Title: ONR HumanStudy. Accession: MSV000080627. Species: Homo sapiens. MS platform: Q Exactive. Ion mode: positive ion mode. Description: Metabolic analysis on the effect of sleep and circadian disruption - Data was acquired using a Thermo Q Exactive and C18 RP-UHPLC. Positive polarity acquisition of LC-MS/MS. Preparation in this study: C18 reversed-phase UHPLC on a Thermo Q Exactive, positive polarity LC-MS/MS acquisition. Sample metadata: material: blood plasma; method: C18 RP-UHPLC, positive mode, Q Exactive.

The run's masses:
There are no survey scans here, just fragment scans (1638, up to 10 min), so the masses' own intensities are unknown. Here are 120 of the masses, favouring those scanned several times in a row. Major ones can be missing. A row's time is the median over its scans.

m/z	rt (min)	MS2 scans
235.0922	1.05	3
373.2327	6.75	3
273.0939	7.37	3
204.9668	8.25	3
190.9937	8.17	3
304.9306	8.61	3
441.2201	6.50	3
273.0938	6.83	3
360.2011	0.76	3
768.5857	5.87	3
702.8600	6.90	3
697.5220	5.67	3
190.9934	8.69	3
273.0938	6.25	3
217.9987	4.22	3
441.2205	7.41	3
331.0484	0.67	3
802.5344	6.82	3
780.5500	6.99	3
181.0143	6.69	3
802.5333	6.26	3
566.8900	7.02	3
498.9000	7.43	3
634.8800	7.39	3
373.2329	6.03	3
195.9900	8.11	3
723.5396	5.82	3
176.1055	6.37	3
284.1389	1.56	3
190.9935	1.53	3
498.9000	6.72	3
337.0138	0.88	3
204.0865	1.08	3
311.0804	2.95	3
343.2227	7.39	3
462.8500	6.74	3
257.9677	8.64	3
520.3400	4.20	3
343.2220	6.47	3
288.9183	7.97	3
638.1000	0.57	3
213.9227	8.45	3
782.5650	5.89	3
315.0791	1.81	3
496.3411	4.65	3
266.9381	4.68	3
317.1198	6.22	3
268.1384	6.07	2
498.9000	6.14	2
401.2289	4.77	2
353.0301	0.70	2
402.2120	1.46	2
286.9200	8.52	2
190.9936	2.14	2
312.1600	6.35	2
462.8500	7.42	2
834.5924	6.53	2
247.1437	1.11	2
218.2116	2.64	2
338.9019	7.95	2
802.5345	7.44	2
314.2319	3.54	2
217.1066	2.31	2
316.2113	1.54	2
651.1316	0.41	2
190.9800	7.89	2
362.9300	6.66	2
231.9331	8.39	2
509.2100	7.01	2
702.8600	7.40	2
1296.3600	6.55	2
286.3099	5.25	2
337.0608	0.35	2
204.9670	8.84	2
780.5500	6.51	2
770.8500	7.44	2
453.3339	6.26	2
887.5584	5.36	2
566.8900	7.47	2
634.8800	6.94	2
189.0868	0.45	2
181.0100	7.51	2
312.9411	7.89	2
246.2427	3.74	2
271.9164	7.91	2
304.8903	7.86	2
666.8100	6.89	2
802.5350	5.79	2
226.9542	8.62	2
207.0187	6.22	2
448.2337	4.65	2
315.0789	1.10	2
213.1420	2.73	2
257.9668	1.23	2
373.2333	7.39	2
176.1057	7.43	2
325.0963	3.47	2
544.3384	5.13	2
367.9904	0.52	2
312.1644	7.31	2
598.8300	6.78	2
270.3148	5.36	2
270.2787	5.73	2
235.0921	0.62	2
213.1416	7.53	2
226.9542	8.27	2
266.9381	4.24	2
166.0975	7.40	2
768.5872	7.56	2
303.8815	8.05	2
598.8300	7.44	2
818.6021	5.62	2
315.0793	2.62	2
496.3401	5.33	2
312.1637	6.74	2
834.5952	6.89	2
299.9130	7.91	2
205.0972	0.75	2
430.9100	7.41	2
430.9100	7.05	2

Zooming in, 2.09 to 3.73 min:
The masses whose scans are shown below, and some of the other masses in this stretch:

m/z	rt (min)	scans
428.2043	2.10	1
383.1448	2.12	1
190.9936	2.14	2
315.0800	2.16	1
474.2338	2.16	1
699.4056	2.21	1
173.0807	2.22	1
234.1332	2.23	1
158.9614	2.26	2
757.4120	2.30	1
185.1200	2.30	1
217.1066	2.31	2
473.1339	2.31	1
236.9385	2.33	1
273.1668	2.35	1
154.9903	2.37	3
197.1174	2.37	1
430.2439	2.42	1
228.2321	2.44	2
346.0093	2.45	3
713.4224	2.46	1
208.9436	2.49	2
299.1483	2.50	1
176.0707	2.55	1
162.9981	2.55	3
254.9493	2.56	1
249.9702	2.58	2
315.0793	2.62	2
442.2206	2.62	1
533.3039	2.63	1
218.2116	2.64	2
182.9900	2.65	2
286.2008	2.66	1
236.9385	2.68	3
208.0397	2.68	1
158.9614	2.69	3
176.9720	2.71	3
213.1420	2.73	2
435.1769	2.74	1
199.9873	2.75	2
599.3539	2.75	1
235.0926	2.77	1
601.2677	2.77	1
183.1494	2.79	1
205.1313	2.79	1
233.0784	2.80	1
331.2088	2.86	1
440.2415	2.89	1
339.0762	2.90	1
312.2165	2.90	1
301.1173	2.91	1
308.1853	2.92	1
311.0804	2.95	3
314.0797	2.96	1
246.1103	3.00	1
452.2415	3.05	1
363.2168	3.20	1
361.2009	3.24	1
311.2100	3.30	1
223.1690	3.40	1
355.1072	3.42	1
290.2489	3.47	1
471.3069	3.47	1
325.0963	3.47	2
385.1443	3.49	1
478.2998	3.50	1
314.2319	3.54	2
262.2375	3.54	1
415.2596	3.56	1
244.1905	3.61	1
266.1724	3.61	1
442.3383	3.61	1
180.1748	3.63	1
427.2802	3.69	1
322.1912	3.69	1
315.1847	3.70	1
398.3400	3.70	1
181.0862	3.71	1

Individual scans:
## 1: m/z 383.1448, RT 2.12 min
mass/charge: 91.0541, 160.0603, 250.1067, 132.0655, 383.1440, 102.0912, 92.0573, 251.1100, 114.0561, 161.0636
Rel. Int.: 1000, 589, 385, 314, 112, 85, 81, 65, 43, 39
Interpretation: Tentatively O=C(O)CN(CCN(CC(=O)O)CC(=O)OCc1ccccc1)CC(=O)O (C17H22N2O8, [M+H]+). (p = 0.63). Likely class: Carboxylic acids and derivatives.
Fragment ions:
  383.1440 C17H23N2O8+ precursor
  250.1067 C13H16NO4+
  160.0603 C6H10NO4+
  132.0655 C5H10NO3+
  114.0561 C5H8NO2+
  102.0912 C5H12NO+
  91.0541 C7H7+
Possible structures for C17H22N2O8 [M+H]+ (probability):
  0.63 O=C(O)CN(CCN(CC(=O)O)CC(=O)OCc1ccccc1)CC(=O)O
  0.37 other

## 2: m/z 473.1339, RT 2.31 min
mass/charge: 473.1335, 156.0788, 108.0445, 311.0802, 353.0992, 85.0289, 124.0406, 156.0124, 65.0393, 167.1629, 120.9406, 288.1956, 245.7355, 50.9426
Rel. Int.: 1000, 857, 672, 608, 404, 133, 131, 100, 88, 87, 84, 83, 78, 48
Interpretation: Likely formula C18H24N4O9S ([M+H]+, ion C18H25N4O9S+). (p = 0.93). Likely class: Benzene and substituted derivatives. This scan alone may not settle the call.
Fragment ions:
  473.1335 C18H25N4O9S+ precursor
  311.0802 C12H15N4O4S+
  156.0124 C6H6NO2S+
  108.0445 C6H6NO+
  85.0289 C4H5O2+
  65.0393 C5H5+
Possible structures for C18H24N4O9S [M+H]+ (probability):
  0.16 COc1cc(NS(=O)(=O)c2ccc(NC3OC(CO)C(O)C(O)C3O)cc2)nc(OC)n1 (in silico)
  0.84 other

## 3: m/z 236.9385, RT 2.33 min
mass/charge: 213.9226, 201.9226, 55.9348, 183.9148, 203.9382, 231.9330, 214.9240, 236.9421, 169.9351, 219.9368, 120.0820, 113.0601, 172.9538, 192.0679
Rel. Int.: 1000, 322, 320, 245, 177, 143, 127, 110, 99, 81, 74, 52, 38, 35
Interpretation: Likely inorganic or metal-containing ion. (p = 0.80)

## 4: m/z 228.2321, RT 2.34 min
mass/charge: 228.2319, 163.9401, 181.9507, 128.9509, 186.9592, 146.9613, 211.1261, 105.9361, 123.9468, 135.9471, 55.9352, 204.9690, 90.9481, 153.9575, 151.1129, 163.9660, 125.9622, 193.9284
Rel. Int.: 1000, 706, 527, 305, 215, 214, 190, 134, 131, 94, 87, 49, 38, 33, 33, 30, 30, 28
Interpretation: Likely inorganic or metal-containing ion. (p = 0.80)

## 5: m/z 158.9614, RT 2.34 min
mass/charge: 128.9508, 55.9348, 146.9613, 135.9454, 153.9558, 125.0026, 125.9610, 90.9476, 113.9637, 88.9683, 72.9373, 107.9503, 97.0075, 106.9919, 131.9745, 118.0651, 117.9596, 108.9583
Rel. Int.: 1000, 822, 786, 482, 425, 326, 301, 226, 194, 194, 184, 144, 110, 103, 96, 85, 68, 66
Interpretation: Likely salt cluster ion. (p = 0.80)

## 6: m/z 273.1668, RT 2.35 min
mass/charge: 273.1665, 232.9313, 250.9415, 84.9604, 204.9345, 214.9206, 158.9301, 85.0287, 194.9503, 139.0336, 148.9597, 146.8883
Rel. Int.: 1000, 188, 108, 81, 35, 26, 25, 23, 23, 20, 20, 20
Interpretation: Likely inorganic or metal-containing ion. (p = 0.80)

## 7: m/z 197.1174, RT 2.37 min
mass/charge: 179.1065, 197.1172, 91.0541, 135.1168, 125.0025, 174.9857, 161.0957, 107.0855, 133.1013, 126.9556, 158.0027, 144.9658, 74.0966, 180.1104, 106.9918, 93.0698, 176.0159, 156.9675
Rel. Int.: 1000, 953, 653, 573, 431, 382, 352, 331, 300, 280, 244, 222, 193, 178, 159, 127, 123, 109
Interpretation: Likely Loliolide, CC1(C)CC(O)CC2(C)OC(=O)C=C12 (C11H16O3, [M+H]+). (p = 0.71).
Fragment ions:
  197.1172 C11H17O3+ precursor
  179.1065 C11H15O2+ loss of H2O
  161.0957 C11H13O+ loss of 2 H2O
  135.1168 C10H15+ loss of CH2O3
  133.1013 C10H13+ loss of CH2O2 + H2O
  107.0855 C8H11+ loss of C3H6O3
  93.0698 C7H9+
  91.0541 C7H7+
Possible structures for C11H16O3 [M+H]+ (probability):
  0.71 Loliolide, CC1(C)CC(O)CC2(C)OC(=O)C=C12
  0.04 8-hydroxy-5,5-dimethyl-4-oxatricyclo[5.2.1.02,6]decan-3-one, CC1(C)OC(=O)C2C3CC(O)C(C3)C21
  0.25 other

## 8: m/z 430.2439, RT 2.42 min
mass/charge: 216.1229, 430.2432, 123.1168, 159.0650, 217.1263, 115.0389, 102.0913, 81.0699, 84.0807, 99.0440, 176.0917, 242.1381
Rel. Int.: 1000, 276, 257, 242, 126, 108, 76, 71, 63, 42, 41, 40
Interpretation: Likely COC(=O)CCC(=O)OCCN1C(C)(C)CC(OC(=O)CCC(=O)OC)CC1(C)C (C21H35NO8, [M+H]+). (p = 0.78). Likely class: Carboxylic acids and derivatives.
Fragment ions:
  430.2432 C21H36NO8+ precursor
  216.1229 C10H18NO4+
  176.0917 C7H14NO4+
  159.0650 C7H11O4+ (piece *CCOC(=O)CCC(=O)OC)
  123.1168 C9H15+
  115.0389 C5H7O3+ (piece *C(=O)CCC(=O)OC)
  102.0913 C5H12NO+
  99.0440 C5H7O2+
  84.0807 C5H10N+ tetrahydropyridinium (piperidine type)
  81.0699 C6H9+
Possible structures for C21H35NO8 [M+H]+ (probability):
  0.78 COC(=O)CCC(=O)OCCN1C(C)(C)CC(OC(=O)CCC(=O)OC)CC1(C)C
  0.22 other

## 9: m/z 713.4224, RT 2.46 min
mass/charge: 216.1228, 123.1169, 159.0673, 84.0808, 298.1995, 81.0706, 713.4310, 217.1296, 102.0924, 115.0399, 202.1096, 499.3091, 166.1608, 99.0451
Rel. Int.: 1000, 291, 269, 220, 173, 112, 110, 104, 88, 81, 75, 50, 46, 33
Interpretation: Ion formula probably C36H61N2O12+. (p = 0.67).
Fragment ions:
  499.3091 C23H47O11+
  298.1995 C16H28NO4+
  216.1228 C10H18NO4+
  123.1169 C9H15+
  115.0399 C5H7O3+
  102.0924 C5H12NO+
  84.0808 C5H10N+
  81.0706 C6H9+

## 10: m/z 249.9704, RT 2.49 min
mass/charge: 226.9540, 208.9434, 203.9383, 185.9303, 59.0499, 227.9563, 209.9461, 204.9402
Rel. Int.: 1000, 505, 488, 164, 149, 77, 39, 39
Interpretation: Likely inorganic or metal-containing ion. (p = 0.80)

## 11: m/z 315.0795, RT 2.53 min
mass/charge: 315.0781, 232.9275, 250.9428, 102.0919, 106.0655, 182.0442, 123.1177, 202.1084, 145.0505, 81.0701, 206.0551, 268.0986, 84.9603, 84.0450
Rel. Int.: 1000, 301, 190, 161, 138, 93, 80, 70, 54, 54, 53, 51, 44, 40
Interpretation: Ion formula probably C10H16N2NaO8+. (p = 0.86). Likely class: Carboxylic acids and derivatives. This scan alone may not settle the call.
Fragment ions:
  315.0781 C10H16N2NaO8+ precursor
  202.1084 C9H16NO4+
  182.0442 C8H8NO4+
  145.0505 C6H9O4+
  106.0655 C7H8N+
  102.0919 C5H12NO+
  84.0450 C4H6NO+
  81.0701 C6H9+

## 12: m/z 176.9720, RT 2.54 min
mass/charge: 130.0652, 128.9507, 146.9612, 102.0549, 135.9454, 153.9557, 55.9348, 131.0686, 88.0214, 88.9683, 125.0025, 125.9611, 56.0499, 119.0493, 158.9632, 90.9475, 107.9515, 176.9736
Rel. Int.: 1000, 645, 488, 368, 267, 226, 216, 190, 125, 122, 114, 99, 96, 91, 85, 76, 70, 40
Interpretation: Likely inorganic or metal-containing ion. (p = 0.80)

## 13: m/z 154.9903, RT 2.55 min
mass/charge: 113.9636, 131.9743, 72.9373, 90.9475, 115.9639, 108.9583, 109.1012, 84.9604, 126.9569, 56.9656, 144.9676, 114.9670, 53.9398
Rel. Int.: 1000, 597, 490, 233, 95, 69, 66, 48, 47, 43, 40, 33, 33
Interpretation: Likely inorganic or metal-containing ion. (p = 0.80)

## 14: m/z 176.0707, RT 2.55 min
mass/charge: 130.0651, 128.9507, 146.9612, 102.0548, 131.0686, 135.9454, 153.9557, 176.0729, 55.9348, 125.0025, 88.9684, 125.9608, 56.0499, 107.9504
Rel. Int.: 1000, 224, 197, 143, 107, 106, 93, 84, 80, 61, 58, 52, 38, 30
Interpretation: Likely Indole-3-acetic acid, O=C(O)Cc1c[nH]c2ccccc12 (C10H9NO2, [M+H]+). (p = 0.90). Likely class: Indoles and derivatives.
Fragment ions:
  130.0651 C9H8N+ indolylmethyl (quinolinium)
Possible structures for C10H9NO2 [M+H]+ (probability):
  0.90 Indole-3-acetic acid, O=C(O)Cc1c[nH]c2ccccc12
  0.10 other

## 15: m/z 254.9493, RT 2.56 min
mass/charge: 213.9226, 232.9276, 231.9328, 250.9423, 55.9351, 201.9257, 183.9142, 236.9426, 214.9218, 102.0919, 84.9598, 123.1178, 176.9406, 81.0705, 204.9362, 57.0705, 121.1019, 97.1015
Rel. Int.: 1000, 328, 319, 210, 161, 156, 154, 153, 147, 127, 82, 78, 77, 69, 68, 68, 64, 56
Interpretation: Likely inorganic or metal-containing ion. (p = 0.80)

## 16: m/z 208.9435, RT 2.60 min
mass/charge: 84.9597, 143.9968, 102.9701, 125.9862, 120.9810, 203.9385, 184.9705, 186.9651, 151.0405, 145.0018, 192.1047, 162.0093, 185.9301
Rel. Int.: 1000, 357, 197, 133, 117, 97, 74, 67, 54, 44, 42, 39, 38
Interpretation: Likely inorganic or metal-containing ion. (p = 0.80)

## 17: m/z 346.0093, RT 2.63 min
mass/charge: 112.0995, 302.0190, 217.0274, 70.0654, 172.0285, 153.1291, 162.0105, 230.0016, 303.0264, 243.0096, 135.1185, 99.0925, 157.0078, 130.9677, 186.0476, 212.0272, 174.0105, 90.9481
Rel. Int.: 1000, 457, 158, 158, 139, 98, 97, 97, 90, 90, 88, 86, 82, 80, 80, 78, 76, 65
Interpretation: Probably not a sample metabolite as such: iron adduct ion, FeC10H14N2O8+. This scan alone may not settle the call. (p = 0.59)

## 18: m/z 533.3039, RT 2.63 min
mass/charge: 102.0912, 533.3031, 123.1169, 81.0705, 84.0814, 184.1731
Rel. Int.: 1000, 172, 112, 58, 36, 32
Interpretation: Formula candidates: C29H45N2O5S+ 0.09. By mass alone: 123.1169 C9H15+, 81.0705 C6H9+.

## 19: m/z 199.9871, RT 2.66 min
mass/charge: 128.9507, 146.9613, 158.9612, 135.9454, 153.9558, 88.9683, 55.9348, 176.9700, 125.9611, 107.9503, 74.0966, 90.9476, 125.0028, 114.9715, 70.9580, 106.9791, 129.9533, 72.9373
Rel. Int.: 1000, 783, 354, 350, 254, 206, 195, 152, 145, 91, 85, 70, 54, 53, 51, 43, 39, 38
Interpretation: Likely inorganic or metal-containing ion. (p = 0.80)

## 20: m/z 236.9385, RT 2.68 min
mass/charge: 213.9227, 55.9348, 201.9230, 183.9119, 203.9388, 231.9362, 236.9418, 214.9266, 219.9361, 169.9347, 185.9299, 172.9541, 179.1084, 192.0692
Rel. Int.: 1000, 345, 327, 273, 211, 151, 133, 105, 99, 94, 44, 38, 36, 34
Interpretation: Likely inorganic or metal-containing ion. (p = 0.80)

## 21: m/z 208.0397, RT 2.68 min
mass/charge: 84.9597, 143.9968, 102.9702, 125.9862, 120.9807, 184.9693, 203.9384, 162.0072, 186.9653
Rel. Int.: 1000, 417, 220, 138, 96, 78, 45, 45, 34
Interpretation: Probably not a sample metabolite as such: calcium adduct ion, CaC7H10N3O2+. (p = 0.80)

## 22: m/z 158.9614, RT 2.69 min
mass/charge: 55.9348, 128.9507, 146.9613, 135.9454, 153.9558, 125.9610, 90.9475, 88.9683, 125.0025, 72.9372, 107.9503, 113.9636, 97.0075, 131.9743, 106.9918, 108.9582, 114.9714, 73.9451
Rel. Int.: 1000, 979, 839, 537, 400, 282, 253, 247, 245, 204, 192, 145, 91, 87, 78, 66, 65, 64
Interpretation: Likely salt cluster ion. (p = 0.80)

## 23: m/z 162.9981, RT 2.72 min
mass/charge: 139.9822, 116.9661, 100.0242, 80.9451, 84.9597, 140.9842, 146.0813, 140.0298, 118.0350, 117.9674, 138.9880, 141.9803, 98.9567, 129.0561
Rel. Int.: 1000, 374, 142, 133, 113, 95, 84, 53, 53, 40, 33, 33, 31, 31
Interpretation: Likely inorganic or metal-containing ion. (p = 0.80)

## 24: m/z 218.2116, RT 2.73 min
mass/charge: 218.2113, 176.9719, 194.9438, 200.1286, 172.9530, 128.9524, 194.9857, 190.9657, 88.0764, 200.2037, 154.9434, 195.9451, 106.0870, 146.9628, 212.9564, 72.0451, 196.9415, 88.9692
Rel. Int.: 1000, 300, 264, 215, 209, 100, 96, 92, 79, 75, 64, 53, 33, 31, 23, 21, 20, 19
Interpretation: The ion is C12H28NO2+. This scan alone may not settle the call.

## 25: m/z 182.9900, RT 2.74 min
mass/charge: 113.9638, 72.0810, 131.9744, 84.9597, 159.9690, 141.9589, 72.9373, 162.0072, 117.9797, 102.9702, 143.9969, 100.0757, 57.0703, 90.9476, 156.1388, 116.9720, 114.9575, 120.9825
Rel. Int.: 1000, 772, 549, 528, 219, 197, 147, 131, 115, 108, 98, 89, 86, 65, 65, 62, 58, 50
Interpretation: Likely inorganic or metal-containing ion. (p = 0.80)

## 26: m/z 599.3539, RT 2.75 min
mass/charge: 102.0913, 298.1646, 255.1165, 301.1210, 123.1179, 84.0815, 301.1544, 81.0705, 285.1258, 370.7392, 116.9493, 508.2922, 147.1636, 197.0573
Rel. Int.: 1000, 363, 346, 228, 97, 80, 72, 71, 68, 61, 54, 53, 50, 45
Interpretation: Formula candidates: C30H51N2O10+ 0.10. By mass alone: 123.1179 C9H15+, 84.0815 C5H10N+, 81.0705 C6H9+.

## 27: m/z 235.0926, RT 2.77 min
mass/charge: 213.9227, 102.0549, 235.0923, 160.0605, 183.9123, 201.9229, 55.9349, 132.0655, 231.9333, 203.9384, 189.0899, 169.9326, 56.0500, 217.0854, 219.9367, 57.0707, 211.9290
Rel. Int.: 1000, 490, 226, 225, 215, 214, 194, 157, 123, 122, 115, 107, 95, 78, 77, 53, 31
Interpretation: The ion is C8H15N2O6+. Some main peaks are unassigned, so the spectrum may be mixed.

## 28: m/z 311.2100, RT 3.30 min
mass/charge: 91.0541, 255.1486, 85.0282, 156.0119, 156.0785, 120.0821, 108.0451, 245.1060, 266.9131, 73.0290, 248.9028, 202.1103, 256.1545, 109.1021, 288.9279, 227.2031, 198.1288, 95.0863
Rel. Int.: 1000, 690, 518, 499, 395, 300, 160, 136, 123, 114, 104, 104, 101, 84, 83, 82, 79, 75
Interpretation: Neutral losses: C4H8 to 255.1486. By mass alone: 109.1021 C8H13+, 108.0451 C6H6NO+, 95.0863 C7H11+, 91.0541 C7H7+, 85.0282 C4H5O2+, 73.0290 C3H5O2+. Often a marker: 91.0541 (benzyl or tropylium); isomers are possible.

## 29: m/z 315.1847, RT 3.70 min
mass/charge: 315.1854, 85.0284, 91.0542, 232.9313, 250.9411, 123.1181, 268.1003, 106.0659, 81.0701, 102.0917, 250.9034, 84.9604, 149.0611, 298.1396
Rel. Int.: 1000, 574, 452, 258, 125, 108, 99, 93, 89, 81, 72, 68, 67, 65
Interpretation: By mass alone: 106.0659 C7H8N+, 91.0542 C7H7+, 85.0284 C4H5O2+, 81.0701 C6H9+. Often a marker: 91.0542 (benzyl or tropylium); isomers are possible.

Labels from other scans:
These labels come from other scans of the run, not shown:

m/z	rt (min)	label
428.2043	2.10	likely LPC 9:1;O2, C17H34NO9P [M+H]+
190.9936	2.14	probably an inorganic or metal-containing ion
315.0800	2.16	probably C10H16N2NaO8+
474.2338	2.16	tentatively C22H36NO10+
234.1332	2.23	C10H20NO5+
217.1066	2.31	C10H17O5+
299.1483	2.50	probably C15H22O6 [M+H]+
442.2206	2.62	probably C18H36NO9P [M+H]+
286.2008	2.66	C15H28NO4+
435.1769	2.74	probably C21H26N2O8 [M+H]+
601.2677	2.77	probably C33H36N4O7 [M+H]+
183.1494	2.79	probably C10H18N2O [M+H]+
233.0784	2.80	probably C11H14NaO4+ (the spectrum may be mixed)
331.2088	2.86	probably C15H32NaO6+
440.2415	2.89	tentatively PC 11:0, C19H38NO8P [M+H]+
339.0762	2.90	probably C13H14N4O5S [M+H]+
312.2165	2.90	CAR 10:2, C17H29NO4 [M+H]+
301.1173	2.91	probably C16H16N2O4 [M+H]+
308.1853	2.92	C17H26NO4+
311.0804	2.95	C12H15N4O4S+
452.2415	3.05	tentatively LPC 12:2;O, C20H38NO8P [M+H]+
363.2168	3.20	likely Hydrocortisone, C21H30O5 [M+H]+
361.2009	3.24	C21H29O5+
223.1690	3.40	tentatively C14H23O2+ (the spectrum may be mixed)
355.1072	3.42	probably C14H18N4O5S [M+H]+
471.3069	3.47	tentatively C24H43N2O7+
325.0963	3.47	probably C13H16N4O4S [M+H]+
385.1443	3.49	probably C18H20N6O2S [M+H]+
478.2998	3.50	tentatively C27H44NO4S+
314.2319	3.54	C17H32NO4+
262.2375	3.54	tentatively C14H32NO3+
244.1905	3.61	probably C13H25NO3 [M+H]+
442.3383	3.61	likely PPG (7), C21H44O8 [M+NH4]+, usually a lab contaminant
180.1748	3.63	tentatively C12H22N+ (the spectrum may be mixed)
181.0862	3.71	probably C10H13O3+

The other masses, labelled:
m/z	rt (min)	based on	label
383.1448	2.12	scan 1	tentatively O=C(O)CN(CCN(CC(=O)O)CC(=O)OCc1ccccc1)CC(=O)O, C17H22N2O8 [M+H]+
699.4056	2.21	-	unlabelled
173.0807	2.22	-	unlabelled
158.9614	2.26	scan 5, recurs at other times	probably a salt cluster ion (perhaps background, or a peak's tail)
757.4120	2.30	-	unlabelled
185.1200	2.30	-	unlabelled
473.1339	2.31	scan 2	probably C18H24N4O9S [M+H]+
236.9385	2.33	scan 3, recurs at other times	probably an inorganic or metal-containing ion (perhaps background, or a peak's tail)
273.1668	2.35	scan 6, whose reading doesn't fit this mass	unlabelled
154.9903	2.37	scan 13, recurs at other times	probably an inorganic or metal-containing ion (perhaps background, or a peak's tail)
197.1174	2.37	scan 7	likely Loliolide, C11H16O3 [M+H]+
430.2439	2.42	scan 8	likely COC(=O)CCC(=O)OCCN1C(C)(C)CC(OC(=O)CCC(=O)OC)CC1(C)C, C21H35NO8 [M+H]+, usually a lab contaminant
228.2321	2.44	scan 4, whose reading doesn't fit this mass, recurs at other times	unlabelled (perhaps background, or a peak's tail)
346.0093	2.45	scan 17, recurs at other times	probably an iron adduct ion (perhaps background, or a peak's tail)
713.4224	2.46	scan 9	tentatively C36H61N2O12+
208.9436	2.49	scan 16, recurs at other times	probably an inorganic or metal-containing ion (perhaps background, or a peak's tail)
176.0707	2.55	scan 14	likely Indole-3-acetic acid, C10H9NO2 [M+H]+
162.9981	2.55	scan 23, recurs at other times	probably an inorganic or metal-containing ion (perhaps background, or a peak's tail)
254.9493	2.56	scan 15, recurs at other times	probably an inorganic or metal-containing ion (perhaps background, or a peak's tail)
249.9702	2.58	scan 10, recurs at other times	probably an inorganic or metal-containing ion (perhaps background, or a peak's tail)
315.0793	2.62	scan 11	tentatively C10H16N2NaO8+
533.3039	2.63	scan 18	unlabelled
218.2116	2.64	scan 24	probably C12H28NO2+
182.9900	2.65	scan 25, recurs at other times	probably an inorganic or metal-containing ion (perhaps background, or a peak's tail)
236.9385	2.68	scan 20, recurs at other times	probably an inorganic or metal-containing ion (perhaps background, or a peak's tail)
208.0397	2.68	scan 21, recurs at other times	probably a calcium adduct ion (perhaps background, or a peak's tail)
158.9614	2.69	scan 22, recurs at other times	probably a salt cluster ion (perhaps background, or a peak's tail)
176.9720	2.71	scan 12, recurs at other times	probably an inorganic or metal-containing ion (perhaps background, or a peak's tail)
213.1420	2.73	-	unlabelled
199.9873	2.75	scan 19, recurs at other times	probably an inorganic or metal-containing ion (perhaps background, or a peak's tail)
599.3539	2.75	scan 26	unlabelled
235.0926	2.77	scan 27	probably C8H15N2O6+ (the spectrum may be mixed)
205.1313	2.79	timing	probably [M+Na]+ of the molecule that gives 183.1494 (C10H18N2O)
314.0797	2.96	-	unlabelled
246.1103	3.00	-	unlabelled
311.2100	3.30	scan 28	unlabelled
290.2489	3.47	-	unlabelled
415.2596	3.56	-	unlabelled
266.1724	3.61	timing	probably [M+Na]+ of the molecule that gives 244.1905 (C13H25NO3)
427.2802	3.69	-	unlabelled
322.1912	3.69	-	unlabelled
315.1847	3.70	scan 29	unlabelled
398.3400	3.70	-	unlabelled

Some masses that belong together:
- At 2.79 min, 2 masses probably come from one molecule, C10H18N2O: 183.1494 [M+H]+ and 205.1313 [M+Na]+.
- At 3.61 min, 2 masses probably come from one molecule, C13H25NO3: 244.1905 [M+H]+ and 266.1724 [M+Na]+.